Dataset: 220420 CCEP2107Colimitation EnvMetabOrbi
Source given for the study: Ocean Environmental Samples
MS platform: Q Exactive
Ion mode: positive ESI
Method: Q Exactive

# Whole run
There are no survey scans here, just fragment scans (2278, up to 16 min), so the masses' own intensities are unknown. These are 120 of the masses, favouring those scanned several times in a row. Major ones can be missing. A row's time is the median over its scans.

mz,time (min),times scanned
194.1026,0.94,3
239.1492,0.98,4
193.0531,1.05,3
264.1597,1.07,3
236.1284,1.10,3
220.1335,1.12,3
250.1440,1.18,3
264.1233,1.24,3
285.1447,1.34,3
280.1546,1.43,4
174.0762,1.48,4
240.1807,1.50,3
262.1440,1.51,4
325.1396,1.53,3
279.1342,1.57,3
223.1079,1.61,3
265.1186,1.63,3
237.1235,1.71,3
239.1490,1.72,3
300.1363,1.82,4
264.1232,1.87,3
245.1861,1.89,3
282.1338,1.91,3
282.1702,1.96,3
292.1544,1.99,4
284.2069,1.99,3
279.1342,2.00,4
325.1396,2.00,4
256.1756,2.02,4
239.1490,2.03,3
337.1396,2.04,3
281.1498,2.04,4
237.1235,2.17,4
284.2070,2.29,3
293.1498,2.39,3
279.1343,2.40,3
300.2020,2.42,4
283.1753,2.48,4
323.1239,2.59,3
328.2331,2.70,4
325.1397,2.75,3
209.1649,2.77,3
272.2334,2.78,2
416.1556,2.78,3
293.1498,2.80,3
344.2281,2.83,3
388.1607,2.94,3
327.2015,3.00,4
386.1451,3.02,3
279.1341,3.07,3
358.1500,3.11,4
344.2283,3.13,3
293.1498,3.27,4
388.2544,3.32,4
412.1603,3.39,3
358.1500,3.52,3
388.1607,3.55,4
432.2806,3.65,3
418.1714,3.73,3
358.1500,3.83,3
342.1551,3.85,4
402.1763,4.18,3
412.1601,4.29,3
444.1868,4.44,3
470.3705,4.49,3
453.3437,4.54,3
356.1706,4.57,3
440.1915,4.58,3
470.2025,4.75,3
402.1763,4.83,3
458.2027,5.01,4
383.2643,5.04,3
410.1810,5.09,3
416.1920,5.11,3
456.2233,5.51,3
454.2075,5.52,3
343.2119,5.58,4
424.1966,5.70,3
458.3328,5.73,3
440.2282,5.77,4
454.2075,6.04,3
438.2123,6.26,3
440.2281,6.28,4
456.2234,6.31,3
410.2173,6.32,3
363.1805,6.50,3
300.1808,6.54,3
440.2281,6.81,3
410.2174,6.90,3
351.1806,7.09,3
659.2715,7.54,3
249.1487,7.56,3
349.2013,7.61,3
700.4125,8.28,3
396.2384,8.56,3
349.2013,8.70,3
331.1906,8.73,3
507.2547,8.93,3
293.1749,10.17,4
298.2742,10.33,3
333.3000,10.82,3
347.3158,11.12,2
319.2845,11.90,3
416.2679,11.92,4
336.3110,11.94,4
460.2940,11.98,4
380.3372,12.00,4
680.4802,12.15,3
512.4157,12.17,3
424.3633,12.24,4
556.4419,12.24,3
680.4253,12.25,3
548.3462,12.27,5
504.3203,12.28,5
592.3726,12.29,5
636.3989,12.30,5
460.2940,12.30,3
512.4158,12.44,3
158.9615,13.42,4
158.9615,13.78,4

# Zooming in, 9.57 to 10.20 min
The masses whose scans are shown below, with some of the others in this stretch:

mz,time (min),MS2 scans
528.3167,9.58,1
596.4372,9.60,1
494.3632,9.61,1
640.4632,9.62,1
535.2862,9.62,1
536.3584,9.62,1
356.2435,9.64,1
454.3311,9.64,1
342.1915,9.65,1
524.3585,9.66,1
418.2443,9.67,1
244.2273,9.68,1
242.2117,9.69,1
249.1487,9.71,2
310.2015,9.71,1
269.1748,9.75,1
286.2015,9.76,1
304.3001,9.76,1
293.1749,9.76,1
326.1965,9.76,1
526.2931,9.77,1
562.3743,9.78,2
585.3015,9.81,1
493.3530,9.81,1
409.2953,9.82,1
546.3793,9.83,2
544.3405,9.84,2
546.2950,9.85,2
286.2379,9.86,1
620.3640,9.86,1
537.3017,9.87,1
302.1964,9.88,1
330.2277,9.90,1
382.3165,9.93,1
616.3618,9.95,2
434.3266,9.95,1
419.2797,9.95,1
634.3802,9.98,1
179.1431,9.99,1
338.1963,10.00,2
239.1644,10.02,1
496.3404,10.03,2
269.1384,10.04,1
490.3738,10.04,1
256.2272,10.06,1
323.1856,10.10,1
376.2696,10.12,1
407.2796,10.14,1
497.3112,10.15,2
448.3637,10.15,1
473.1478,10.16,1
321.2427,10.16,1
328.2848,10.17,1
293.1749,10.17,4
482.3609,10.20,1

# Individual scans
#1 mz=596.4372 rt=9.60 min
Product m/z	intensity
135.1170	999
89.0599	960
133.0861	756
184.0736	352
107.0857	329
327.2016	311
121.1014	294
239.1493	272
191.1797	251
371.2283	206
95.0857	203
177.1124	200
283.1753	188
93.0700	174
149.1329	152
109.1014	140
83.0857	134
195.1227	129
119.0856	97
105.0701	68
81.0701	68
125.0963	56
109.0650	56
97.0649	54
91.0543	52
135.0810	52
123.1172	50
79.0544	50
Candidate ion formulas, none certain: C30H62NO10+, score 0.70. The first would be C30H58O10 as [M+NH4]+. If C30H62NO10+: peaks explained: 371.2283 C16H35O9+, 327.2016 C14H31O8+, 283.1753 C12H27O7+, 239.1493 C10H23O6+, 195.1227 C8H19O5+, 191.1797 C14H23+, 177.1124 C8H17O4+, 149.1329 C11H17+, 135.1170 C10H15+, 135.0810 C9H11O+, 133.0861 C6H13O3+, 125.0963 C8H13O+, 123.1172 C9H15+, 121.1014 C9H13+, 119.0856 C9H11+, 109.1014 C8H13+, 109.0650 C7H9O+, 107.0857 C8H11+, 105.0701 C8H9+, 97.0649 C6H9O+, 95.0857 C7H11+, 93.0700 C7H9+, 91.0543 C7H7+, 89.0599 C4H9O2+, 83.0857 C6H11+, 81.0701 C6H9+, 79.0544 C6H7+.

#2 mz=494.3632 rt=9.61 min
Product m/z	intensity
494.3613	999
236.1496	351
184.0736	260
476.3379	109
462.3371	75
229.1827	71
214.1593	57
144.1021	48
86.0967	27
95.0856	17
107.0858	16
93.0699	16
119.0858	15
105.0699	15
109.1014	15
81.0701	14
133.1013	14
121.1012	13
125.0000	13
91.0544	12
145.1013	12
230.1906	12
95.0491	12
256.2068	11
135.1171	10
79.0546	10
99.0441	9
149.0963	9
Precursor loses CH4O to 462.3371. Small ions: 144.1021 C7H14NO2+, 86.0967 C5H12N+.

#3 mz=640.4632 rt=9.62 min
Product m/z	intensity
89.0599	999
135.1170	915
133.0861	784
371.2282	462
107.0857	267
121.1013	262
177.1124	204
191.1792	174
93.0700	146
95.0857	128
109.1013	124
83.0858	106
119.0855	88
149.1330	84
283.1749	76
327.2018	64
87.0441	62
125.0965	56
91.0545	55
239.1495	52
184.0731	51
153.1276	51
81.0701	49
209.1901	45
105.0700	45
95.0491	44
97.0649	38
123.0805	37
Best ion formula, uncertain: C32H66NO11+. The call may need more than this one scan.
Peaks:
- m/z 371.2282 C16H35O9+
- m/z 327.2018 C14H31O8+
- m/z 283.1749 C12H27O7+
- m/z 239.1495 C10H23O6+
- m/z 209.1901 C14H25O+
- m/z 191.1792 C14H23+
- m/z 177.1124 C8H17O4+
- m/z 153.1276 C10H17O+
- m/z 149.1330 C11H17+
- m/z 135.1170 C10H15+
- m/z 133.0861 C6H13O3+
- m/z 125.0965 C8H13O+
- m/z 121.1013 C9H13+
- m/z 119.0855 C9H11+
- m/z 109.1013 C8H13+
- m/z 107.0857 C8H11+
- m/z 105.0700 C8H9+
- m/z 95.0857 C7H11+
- m/z 95.0491 C6H7O+
- m/z 93.0700 C7H9+
- m/z 91.0545 C7H7+
- m/z 89.0599 C4H9O2+
- m/z 87.0441 C4H7O2+
- m/z 83.0858 C6H11+
- m/z 81.0701 C6H9+

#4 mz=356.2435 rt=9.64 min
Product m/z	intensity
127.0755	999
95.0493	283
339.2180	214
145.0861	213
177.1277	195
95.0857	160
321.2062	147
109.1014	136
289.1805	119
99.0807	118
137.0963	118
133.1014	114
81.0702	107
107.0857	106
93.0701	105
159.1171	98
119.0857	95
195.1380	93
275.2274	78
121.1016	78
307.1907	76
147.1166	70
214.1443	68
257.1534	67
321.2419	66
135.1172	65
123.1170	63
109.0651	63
Ion formula C19H34NO5+; adduct and structure open.
Peaks:
- m/z 339.2180 C19H31O5+ (NH3 lost)
- m/z 321.2062 C19H29O4+ (H2O + NH3 lost)
- m/z 307.1907 C18H27O4+
- m/z 289.1805 C18H25O3+
- m/z 257.1534 C17H21O2+
- m/z 214.1443 C11H20NO3+
- m/z 195.1380 C12H19O2+
- m/z 177.1277 C12H17O+
- m/z 159.1171 C12H15+
- m/z 147.1166 C11H15+
- m/z 145.0861 C7H13O3+
- m/z 137.0963 C9H13O+
- m/z 135.1172 C10H15+
- m/z 133.1014 C10H13+
- m/z 127.0755 C7H11O2+
- m/z 123.1170 C9H15+
- m/z 121.1016 C9H13+
- m/z 119.0857 C9H11+
- m/z 109.1014 C8H13+
- m/z 109.0651 C7H9O+
- m/z 107.0857 C8H11+
- m/z 99.0807 C6H11O+
- m/z 95.0857 C7H11+
- m/z 95.0493 C6H7O+
- m/z 93.0701 C7H9+
- m/z 81.0702 C6H9+

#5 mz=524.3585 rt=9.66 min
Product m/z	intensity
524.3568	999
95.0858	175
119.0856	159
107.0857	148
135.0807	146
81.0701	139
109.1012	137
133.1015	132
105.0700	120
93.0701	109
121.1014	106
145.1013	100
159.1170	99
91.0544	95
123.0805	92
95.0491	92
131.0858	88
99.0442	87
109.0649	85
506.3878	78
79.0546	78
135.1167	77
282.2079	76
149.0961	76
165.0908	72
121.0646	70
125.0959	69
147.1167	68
Ion formula C29H50NO7+; adduct and structure open.
Peaks:
- m/z 524.3568 precursor
- m/z 165.0908 C10H13O2+
- m/z 159.1170 C12H15+
- m/z 149.0961 C10H13O+
- m/z 147.1167 C11H15+
- m/z 145.1013 C11H13+
- m/z 135.1167 C10H15+
- m/z 135.0807 C9H11O+
- m/z 133.1015 C10H13+
- m/z 131.0858 C10H11+
- m/z 125.0959 C8H13O+
- m/z 123.0805 C8H11O+
- m/z 121.1014 C9H13+
- m/z 121.0646 C8H9O+
- m/z 119.0856 C9H11+
- m/z 109.1012 C8H13+
- m/z 109.0649 C7H9O+
- m/z 107.0857 C8H11+
- m/z 105.0700 C8H9+
- m/z 99.0442 C5H7O2+
- m/z 95.0858 C7H11+
- m/z 95.0491 C6H7O+
- m/z 93.0701 C7H9+
- m/z 91.0544 C7H7+
- m/z 81.0701 C6H9+
- m/z 79.0546 C6H7+

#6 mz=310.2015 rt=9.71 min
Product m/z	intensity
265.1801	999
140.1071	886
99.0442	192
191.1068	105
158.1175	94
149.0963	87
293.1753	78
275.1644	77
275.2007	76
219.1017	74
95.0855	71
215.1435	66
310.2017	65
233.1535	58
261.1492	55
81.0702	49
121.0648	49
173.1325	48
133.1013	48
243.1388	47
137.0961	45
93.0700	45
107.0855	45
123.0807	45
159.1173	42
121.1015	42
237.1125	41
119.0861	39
Ion formula C17H28NO4+; adduct and structure open.
Peaks:
- m/z 310.2017 precursor
- m/z 293.1753 C17H25O4+ (NH3 lost)
- m/z 275.1644 C17H23O3+ (H2O + NH3 lost)
- m/z 265.1801 C16H25O3+ (CH3NO lost)
- m/z 261.1492 C16H21O3+
- m/z 243.1388 C16H19O2+
- m/z 237.1125 C13H17O4+ (C4H11N lost)
- m/z 233.1535 C15H21O2+ (C2H7NO2 lost)
- m/z 215.1435 C15H19O+
- m/z 191.1068 C12H15O2+
- m/z 173.1325 C13H17+
- m/z 159.1173 C12H15+
- m/z 158.1175 C8H16NO2+
- m/z 149.0963 C10H13O+
- m/z 137.0961 C9H13O+
- m/z 133.1013 C10H13+
- m/z 123.0807 C8H11O+
- m/z 121.1015 C9H13+
- m/z 121.0648 C8H9O+
- m/z 107.0855 C8H11+
- m/z 99.0442 C5H7O2+
- m/z 95.0855 C7H11+
- m/z 93.0700 C7H9+
- m/z 81.0702 C6H9+

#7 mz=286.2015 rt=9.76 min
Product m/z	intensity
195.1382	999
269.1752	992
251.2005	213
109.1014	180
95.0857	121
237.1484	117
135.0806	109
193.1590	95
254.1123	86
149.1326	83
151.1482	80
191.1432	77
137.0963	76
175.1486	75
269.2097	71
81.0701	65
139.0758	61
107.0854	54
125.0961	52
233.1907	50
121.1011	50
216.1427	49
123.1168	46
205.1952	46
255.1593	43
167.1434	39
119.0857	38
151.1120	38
Ion formula C15H28NO4+; adduct and structure open.
Peaks:
- m/z 269.1752 C15H25O4+ (NH3 lost)
- m/z 255.1593 C14H23O4+ (CH5N lost)
- m/z 237.1484 C14H21O3+
- m/z 195.1382 C12H19O2+ (C3H9NO2 lost)
- m/z 193.1590 C13H21O+ (C2H7NO3 lost)
- m/z 191.1432 C13H19O+
- m/z 175.1486 C13H19+
- m/z 151.1482 C11H19+
- m/z 149.1326 C11H17+
- m/z 139.0758 C8H11O2+
- m/z 137.0963 C9H13O+
- m/z 135.0806 C9H11O+
- m/z 125.0961 C8H13O+
- m/z 123.1168 C9H15+
- m/z 121.1011 C9H13+
- m/z 109.1014 C8H13+
- m/z 107.0854 C8H11+
- m/z 95.0857 C7H11+
- m/z 81.0701 C6H9+

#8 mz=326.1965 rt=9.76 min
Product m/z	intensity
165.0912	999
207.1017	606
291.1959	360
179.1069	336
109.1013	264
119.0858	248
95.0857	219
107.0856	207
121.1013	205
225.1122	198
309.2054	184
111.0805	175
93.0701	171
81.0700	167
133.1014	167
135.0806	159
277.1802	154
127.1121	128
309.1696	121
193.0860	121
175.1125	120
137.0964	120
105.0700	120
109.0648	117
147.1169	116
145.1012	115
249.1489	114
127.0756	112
Best ion formula, uncertain: C17H28NO5+.
Peaks:
- m/z 309.1696 C17H25O5+ (NH3 lost)
- m/z 249.1489 C15H21O3+ (C2H7NO2 lost)
- m/z 225.1122 C12H17O4+
- m/z 207.1017 C12H15O3+
- m/z 193.0860 C11H13O3+
- m/z 179.1069 C11H15O2+
- m/z 175.1125 C12H15O+
- m/z 165.0912 C10H13O2+
- m/z 147.1169 C11H15+
- m/z 145.1012 C11H13+
- m/z 137.0964 C9H13O+
- m/z 135.0806 C9H11O+
- m/z 133.1014 C10H13+
- m/z 127.1121 C8H15O+
- m/z 127.0756 C7H11O2+
- m/z 121.1013 C9H13+
- m/z 119.0858 C9H11+
- m/z 111.0805 C7H11O+
- m/z 109.1013 C8H13+
- m/z 109.0648 C7H9O+
- m/z 107.0856 C8H11+
- m/z 105.0700 C8H9+
- m/z 95.0857 C7H11+
- m/z 93.0701 C7H9+
- m/z 81.0700 C6H9+

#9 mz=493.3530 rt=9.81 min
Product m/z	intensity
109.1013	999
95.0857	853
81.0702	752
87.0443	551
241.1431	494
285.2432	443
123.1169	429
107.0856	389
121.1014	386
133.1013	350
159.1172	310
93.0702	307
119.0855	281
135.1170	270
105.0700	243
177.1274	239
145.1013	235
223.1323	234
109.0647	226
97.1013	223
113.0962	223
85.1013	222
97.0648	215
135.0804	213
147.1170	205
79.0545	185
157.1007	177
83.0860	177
Best ion formula, uncertain: C29H49O6+.
Peaks:
- m/z 285.2432 C17H33O3+
- m/z 241.1431 C13H21O4+
- m/z 223.1323 C13H19O3+
- m/z 177.1274 C12H17O+
- m/z 159.1172 C12H15+
- m/z 157.1007 C12H13+
- m/z 147.1170 C11H15+
- m/z 145.1013 C11H13+
- m/z 135.1170 C10H15+
- m/z 135.0804 C9H11O+
- m/z 133.1013 C10H13+
- m/z 123.1169 C9H15+
- m/z 121.1014 C9H13+
- m/z 119.0855 C9H11+
- m/z 113.0962 C7H13O+
- m/z 109.1013 C8H13+
- m/z 109.0647 C7H9O+
- m/z 107.0856 C8H11+
- m/z 105.0700 C8H9+
- m/z 97.1013 C7H13+
- m/z 97.0648 C6H9O+
- m/z 95.0857 C7H11+
- m/z 93.0702 C7H9+
- m/z 87.0443 C4H7O2+
- m/z 85.1013 C6H13+
- m/z 83.0860 C6H11+
- m/z 81.0702 C6H9+
- m/z 79.0545 C6H7+

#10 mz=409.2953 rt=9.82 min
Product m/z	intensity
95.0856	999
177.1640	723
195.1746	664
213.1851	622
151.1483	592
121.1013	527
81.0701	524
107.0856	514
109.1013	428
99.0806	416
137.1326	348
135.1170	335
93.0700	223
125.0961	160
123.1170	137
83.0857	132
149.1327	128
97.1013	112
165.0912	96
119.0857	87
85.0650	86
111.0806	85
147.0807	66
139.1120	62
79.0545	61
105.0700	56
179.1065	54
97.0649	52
Ion formula C24H41O5+; adduct and structure open.
Peaks:
- m/z 213.1851 C13H25O2+
- m/z 195.1746 C13H23O+
- m/z 179.1065 C11H15O2+
- m/z 177.1640 C13H21+
- m/z 165.0912 C10H13O2+
- m/z 151.1483 C11H19+
- m/z 149.1327 C11H17+
- m/z 147.0807 C10H11O+
- m/z 139.1120 C9H15O+
- m/z 137.1326 C10H17+
- m/z 135.1170 C10H15+
- m/z 125.0961 C8H13O+
- m/z 123.1170 C9H15+
- m/z 121.1013 C9H13+
- m/z 119.0857 C9H11+
- m/z 111.0806 C7H11O+
- m/z 109.1013 C8H13+
- m/z 107.0856 C8H11+
- m/z 105.0700 C8H9+
- m/z 99.0806 C6H11O+
- m/z 97.1013 C7H13+
- m/z 97.0649 C6H9O+
- m/z 95.0856 C7H11+
- m/z 93.0700 C7H9+
- m/z 85.0650 C5H9O+
- m/z 83.0857 C6H11+
- m/z 81.0701 C6H9+
- m/z 79.0545 C6H7+

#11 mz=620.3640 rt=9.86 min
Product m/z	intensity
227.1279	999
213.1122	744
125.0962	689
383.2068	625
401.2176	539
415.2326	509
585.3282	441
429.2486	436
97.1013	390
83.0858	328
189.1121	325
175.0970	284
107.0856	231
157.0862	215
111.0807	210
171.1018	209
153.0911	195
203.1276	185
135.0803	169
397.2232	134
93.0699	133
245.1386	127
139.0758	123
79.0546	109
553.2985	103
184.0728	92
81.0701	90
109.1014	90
C30H54NO12+; most likely C30H50O12 as [M+NH4]+. No structure assigned.
Peaks:
- m/z 585.3282 C30H49O11+ (H2O + NH3 lost)
- m/z 429.2486 C22H37O8+
- m/z 415.2326 C21H35O8+
- m/z 401.2176 C20H33O8+
- m/z 397.2232 C21H33O7+
- m/z 383.2068 C20H31O7+
- m/z 245.1386 C12H21O5+
- m/z 227.1279 C12H19O4+
- m/z 213.1122 C11H17O4+
- m/z 203.1276 C10H19O4+
- m/z 189.1121 C9H17O4+
- m/z 175.0970 C8H15O4+
- m/z 171.1018 C9H15O3+
- m/z 157.0862 C8H13O3+
- m/z 153.0911 C9H13O2+
- m/z 139.0758 C8H11O2+
- m/z 135.0803 C9H11O+
- m/z 125.0962 C8H13O+
- m/z 111.0807 C7H11O+
- m/z 109.1014 C8H13+
- m/z 107.0856 C8H11+
- m/z 97.1013 C7H13+
- m/z 93.0699 C7H9+
- m/z 83.0858 C6H11+
- m/z 81.0701 C6H9+
- m/z 79.0546 C6H7+

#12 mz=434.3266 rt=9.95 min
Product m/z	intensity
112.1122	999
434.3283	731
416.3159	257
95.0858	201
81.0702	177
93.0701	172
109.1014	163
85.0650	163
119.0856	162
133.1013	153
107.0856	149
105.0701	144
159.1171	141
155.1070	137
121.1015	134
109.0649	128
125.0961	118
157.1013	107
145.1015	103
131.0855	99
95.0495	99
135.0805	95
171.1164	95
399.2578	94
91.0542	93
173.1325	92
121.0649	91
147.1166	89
Ion formula C26H44NO4+; adduct and structure open.
Peaks:
- m/z 434.3283 precursor
- m/z 416.3159 C26H42NO3+ (H2O lost)
- m/z 173.1325 C13H17+
- m/z 171.1164 C13H15+
- m/z 159.1171 C12H15+
- m/z 157.1013 C12H13+
- m/z 155.1070 C9H15O2+
- m/z 147.1166 C11H15+
- m/z 145.1015 C11H13+
- m/z 135.0805 C9H11O+
- m/z 133.1013 C10H13+
- m/z 131.0855 C10H11+
- m/z 125.0961 C8H13O+
- m/z 121.1015 C9H13+
- m/z 121.0649 C8H9O+
- m/z 119.0856 C9H11+
- m/z 112.1122 C7H14N+
- m/z 109.1014 C8H13+
- m/z 109.0649 C7H9O+
- m/z 107.0856 C8H11+
- m/z 105.0701 C8H9+
- m/z 95.0858 C7H11+
- m/z 95.0495 C6H7O+
- m/z 93.0701 C7H9+
- m/z 91.0542 C7H7+
- m/z 85.0650 C5H9O+
- m/z 81.0702 C6H9+

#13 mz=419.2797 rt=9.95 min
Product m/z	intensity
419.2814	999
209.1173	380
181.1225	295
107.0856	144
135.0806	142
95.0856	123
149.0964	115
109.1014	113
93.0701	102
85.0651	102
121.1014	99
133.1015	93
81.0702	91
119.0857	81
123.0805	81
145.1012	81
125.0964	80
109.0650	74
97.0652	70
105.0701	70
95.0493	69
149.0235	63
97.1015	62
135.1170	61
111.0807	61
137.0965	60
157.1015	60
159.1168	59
Ion formula C25H39O5+; adduct and structure open.
Peaks:
- m/z 419.2814 precursor
- m/z 209.1173 C12H17O3+
- m/z 181.1225 C11H17O2+
- m/z 159.1168 C12H15+
- m/z 157.1015 C12H13+
- m/z 149.0964 C10H13O+
- m/z 149.0235 C8H5O3+
- m/z 145.1012 C11H13+
- m/z 137.0965 C9H13O+
- m/z 135.1170 C10H15+
- m/z 135.0806 C9H11O+
- m/z 133.1015 C10H13+
- m/z 125.0964 C8H13O+
- m/z 123.0805 C8H11O+
- m/z 121.1014 C9H13+
- m/z 119.0857 C9H11+
- m/z 111.0807 C7H11O+
- m/z 109.1014 C8H13+
- m/z 109.0650 C7H9O+
- m/z 107.0856 C8H11+
- m/z 105.0701 C8H9+
- m/z 97.1015 C7H13+
- m/z 97.0652 C6H9O+
- m/z 95.0856 C7H11+
- m/z 95.0493 C6H7O+
- m/z 93.0701 C7H9+
- m/z 85.0651 C5H9O+
- m/z 81.0702 C6H9+

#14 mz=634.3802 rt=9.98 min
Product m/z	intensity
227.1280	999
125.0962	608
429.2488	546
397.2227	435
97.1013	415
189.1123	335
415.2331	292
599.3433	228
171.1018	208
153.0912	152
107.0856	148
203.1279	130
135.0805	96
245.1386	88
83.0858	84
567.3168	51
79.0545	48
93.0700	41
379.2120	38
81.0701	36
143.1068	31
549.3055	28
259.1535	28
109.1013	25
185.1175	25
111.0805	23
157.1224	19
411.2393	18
C31H56NO12+; most likely C31H52O12 as [M+NH4]+. No structure assigned.
Peaks:
- m/z 599.3433 C31H51O11+ (H2O + NH3 lost)
- m/z 567.3168 C30H47O10+
- m/z 429.2488 C22H37O8+
- m/z 415.2331 C21H35O8+
- m/z 397.2227 C21H33O7+
- m/z 245.1386 C12H21O5+
- m/z 227.1280 C12H19O4+
- m/z 203.1279 C10H19O4+
- m/z 189.1123 C9H17O4+
- m/z 171.1018 C9H15O3+
- m/z 153.0912 C9H13O2+
- m/z 135.0805 C9H11O+
- m/z 125.0962 C8H13O+
- m/z 107.0856 C8H11+
- m/z 97.1013 C7H13+
- m/z 93.0700 C7H9+
- m/z 83.0858 C6H11+
- m/z 79.0545 C6H7+

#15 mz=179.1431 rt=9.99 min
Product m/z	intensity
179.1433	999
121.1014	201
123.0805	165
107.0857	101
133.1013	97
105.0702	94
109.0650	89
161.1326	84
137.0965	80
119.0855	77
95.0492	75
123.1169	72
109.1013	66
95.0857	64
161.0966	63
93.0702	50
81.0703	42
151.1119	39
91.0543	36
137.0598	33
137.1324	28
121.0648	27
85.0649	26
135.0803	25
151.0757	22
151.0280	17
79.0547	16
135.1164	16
Ion formula C12H19O+; adduct and structure open.
Peaks:
- m/z 179.1433 precursor
- m/z 161.1326 C12H17+ (H2O lost)
- m/z 151.1119 C10H15O+ (C2H4 lost)
- m/z 137.1324 C10H17+ (C2H2O lost)
- m/z 137.0965 C9H13O+ (C3H6 lost)
- m/z 135.1164 C10H15+ (C2H4O lost)
- m/z 135.0803 C9H11O+ (C3H8 lost)
- m/z 133.1013 C10H13+ (C2H6O lost)
- m/z 123.1169 C9H15+ (C3H4O lost)
- m/z 123.0805 C8H11O+ (C4H8 lost)
- m/z 121.1014 C9H13+ (C3H6O lost)
- m/z 121.0648 C8H9O+ (C4H10 lost)
- m/z 119.0855 C9H11+ (C3H8O lost)
- m/z 109.1013 C8H13+ (C4H6O lost)
- m/z 109.0650 C7H9O+ (C5H10 lost)
- m/z 107.0857 C8H11+ (C4H8O lost)
- m/z 105.0702 C8H9+ (C4H10O lost)
- m/z 95.0857 C7H11+ (C5H8O lost)
- m/z 95.0492 C6H7O+ (C6H12 lost)
- m/z 93.0702 C7H9+ (C5H10O lost)
- m/z 91.0543 C7H7+ (C5H12O lost)
- m/z 85.0649 C5H9O+ (C7H10 lost)
- m/z 81.0703 C6H9+ (C6H10O lost)
- m/z 79.0547 C6H7+

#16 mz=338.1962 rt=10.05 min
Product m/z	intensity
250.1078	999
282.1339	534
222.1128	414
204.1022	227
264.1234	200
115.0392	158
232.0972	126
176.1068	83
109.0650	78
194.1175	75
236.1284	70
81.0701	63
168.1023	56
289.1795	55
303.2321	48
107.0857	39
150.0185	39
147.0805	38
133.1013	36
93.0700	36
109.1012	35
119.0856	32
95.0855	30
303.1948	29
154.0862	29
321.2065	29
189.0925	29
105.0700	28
C18H28NO5+; most likely C18H27NO5 as [M+H]+. No structure assigned.
Peaks:
- m/z 282.1339 C14H20NO5+ (C4H8 lost)
- m/z 264.1234 C14H18NO4+ (C4H10O lost)
- m/z 250.1078 C13H16NO4+ (C5H12O lost)
- m/z 236.1284 C13H18NO3+
- m/z 222.1128 C12H16NO3+
- m/z 204.1022 C12H14NO2+
- m/z 194.1175 C11H16NO2+
- m/z 176.1068 C11H14NO+
- m/z 168.1023 C9H14NO2+
- m/z 115.0392 C5H7O3+
- m/z 109.0650 C7H9O+
- m/z 81.0701 C6H9+

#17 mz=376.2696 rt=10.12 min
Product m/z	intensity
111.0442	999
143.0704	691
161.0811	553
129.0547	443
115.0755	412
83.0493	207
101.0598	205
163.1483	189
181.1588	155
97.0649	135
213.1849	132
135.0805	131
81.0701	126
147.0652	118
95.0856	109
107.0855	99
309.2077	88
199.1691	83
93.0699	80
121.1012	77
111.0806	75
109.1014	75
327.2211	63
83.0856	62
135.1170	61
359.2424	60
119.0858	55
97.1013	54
C19H38NO6+; most likely C19H34O6 as [M+NH4]+. No structure assigned.
Peaks:
- m/z 359.2424 C19H35O6+ (NH3 lost)
- m/z 213.1849 C13H25O2+
- m/z 199.1691 C12H23O2+
- m/z 181.1588 C12H21O+
- m/z 163.1483 C12H19+
- m/z 161.0811 C7H13O4+
- m/z 147.0652 C6H11O4+
- m/z 143.0704 C7H11O3+
- m/z 135.1170 C10H15+
- m/z 135.0805 C9H11O+
- m/z 129.0547 C6H9O3+
- m/z 121.1012 C9H13+
- m/z 119.0858 C9H11+
- m/z 115.0755 C6H11O2+
- m/z 111.0806 C7H11O+
- m/z 111.0442 C6H7O2+
- m/z 109.1014 C8H13+
- m/z 107.0855 C8H11+
- m/z 101.0598 C5H9O2+
- m/z 97.1013 C7H13+
- m/z 97.0649 C6H9O+
- m/z 95.0856 C7H11+
- m/z 93.0699 C7H9+
- m/z 83.0856 C6H11+
- m/z 83.0493 C5H7O+
- m/z 81.0701 C6H9+

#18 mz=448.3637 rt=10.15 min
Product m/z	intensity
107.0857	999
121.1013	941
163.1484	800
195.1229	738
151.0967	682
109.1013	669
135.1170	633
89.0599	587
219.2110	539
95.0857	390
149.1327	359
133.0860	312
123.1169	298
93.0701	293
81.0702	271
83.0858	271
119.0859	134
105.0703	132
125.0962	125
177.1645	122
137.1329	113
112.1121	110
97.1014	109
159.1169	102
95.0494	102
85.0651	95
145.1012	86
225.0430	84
C24H50NO6+; most likely C24H46O6 as [M+NH4]+. No structure assigned.
Peaks:
- m/z 219.2110 C16H27+
- m/z 195.1229 C8H19O5+
- m/z 177.1645 C13H21+
- m/z 163.1484 C12H19+
- m/z 159.1169 C12H15+
- m/z 151.0967 C6H15O4+
- m/z 149.1327 C11H17+
- m/z 145.1012 C11H13+
- m/z 137.1329 C10H17+
- m/z 135.1170 C10H15+
- m/z 125.0962 C8H13O+
- m/z 123.1169 C9H15+
- m/z 121.1013 C9H13+
- m/z 119.0859 C9H11+
- m/z 109.1013 C8H13+
- m/z 107.0857 C8H11+
- m/z 105.0703 C8H9+
- m/z 97.1014 C7H13+
- m/z 95.0857 C7H11+
- m/z 95.0494 C6H7O+
- m/z 93.0701 C7H9+
- m/z 85.0651 C5H9O+
- m/z 83.0858 C6H11+
- m/z 81.0702 C6H9+

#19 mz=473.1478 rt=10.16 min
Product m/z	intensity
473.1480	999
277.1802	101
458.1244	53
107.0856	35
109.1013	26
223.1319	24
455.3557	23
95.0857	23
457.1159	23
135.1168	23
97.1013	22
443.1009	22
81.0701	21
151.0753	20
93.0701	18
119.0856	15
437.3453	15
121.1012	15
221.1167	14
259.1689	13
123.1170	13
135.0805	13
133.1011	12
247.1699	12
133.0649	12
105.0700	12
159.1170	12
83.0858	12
Candidate ion formulas, none certain: C21H29O10S+, score 0.40. Small ions: 159.1170 C12H15+, 135.1168 C10H15+, 135.0805 C9H11O+, 133.1011 C10H13+, 123.1170 C9H15+, 121.1012 C9H13+, 119.0856 C9H11+, 109.1013 C8H13+, 107.0856 C8H11+, 105.0700 C8H9+, 97.1013 C7H13+, 95.0857 C7H11+, 93.0701 C7H9+, 83.0858 C6H11+, 81.0701 C6H9+.

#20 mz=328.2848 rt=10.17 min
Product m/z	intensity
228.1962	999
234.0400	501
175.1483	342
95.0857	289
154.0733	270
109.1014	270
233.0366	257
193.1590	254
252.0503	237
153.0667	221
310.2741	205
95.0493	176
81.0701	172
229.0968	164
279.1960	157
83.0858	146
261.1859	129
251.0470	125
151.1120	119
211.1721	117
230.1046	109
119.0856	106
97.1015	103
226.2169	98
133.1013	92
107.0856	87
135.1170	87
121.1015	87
Ion formula C19H38NO3+; adduct and structure open.
Peaks:
- m/z 310.2741 C19H36NO2+ (H2O lost)
- m/z 228.1962 C13H26NO2+
- m/z 226.2169 C14H28NO+
- m/z 175.1483 C13H19+
- m/z 151.1120 C10H15O+
- m/z 135.1170 C10H15+
- m/z 133.1013 C10H13+
- m/z 121.1015 C9H13+
- m/z 119.0856 C9H11+
- m/z 109.1014 C8H13+
- m/z 107.0856 C8H11+
- m/z 97.1015 C7H13+
- m/z 95.0857 C7H11+
- m/z 95.0493 C6H7O+
- m/z 83.0858 C6H11+
- m/z 81.0701 C6H9+

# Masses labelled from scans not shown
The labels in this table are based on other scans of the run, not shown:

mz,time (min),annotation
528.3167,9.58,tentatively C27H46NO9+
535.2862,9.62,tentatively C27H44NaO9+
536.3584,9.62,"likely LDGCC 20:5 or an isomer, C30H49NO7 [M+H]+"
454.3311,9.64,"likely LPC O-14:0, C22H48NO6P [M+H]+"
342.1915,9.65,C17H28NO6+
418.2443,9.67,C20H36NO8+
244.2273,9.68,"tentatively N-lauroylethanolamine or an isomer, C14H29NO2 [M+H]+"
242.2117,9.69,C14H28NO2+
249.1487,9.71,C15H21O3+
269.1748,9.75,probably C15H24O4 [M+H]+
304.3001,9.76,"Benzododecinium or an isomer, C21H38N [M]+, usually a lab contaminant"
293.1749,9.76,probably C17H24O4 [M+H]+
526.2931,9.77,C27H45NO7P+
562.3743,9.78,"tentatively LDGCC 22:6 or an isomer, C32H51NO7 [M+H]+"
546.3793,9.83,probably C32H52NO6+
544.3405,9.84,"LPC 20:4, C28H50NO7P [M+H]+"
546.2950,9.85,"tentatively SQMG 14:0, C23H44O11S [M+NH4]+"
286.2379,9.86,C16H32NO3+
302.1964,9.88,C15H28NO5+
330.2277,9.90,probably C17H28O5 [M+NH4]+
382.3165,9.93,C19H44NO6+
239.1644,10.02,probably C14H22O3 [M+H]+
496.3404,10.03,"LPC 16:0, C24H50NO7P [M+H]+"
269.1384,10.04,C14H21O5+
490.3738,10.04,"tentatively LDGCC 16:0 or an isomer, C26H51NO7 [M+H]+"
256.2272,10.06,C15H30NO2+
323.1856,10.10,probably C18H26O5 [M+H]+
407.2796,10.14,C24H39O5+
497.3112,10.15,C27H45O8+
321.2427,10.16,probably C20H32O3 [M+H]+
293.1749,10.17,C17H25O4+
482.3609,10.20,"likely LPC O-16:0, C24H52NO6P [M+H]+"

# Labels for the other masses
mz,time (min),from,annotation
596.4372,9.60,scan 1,unassigned
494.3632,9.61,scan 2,unassigned
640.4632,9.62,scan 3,tentatively C32H66NO11+
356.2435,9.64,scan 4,C19H34NO5+
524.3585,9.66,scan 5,C29H50NO7+
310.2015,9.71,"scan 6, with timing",probably [M+NH4]+ of the molecule that gives 293.1749 (C17H24O4)
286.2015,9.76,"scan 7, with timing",probably [M+NH4]+ of the molecule that gives 269.1748 (C15H24O4)
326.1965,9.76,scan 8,tentatively C17H28NO5+
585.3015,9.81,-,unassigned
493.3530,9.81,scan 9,tentatively C29H49O6+
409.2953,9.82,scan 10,C24H41O5+
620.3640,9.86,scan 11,probably C30H50O12 [M+NH4]+
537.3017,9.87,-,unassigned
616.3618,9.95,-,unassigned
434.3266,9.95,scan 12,C26H44NO4+
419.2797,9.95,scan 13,C25H39O5+
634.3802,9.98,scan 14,probably C31H52O12 [M+NH4]+
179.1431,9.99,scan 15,C12H19O+
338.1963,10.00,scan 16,probably C18H27NO5 [M+H]+
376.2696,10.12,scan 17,probably C19H34O6 [M+NH4]+
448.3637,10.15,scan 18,probably C24H46O6 [M+NH4]+
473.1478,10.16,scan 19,unassigned
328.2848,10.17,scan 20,C19H38NO3+

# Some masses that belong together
- At 9.75 min, 2 masses probably come from one molecule, C15H24O4: 269.1748 [M+H]+ and 286.2015 [M+NH4]+.
- At 9.76 min, 2 masses probably come from one molecule, C17H24O4: 293.1749 [M+H]+ and 310.2015 [M+NH4]+.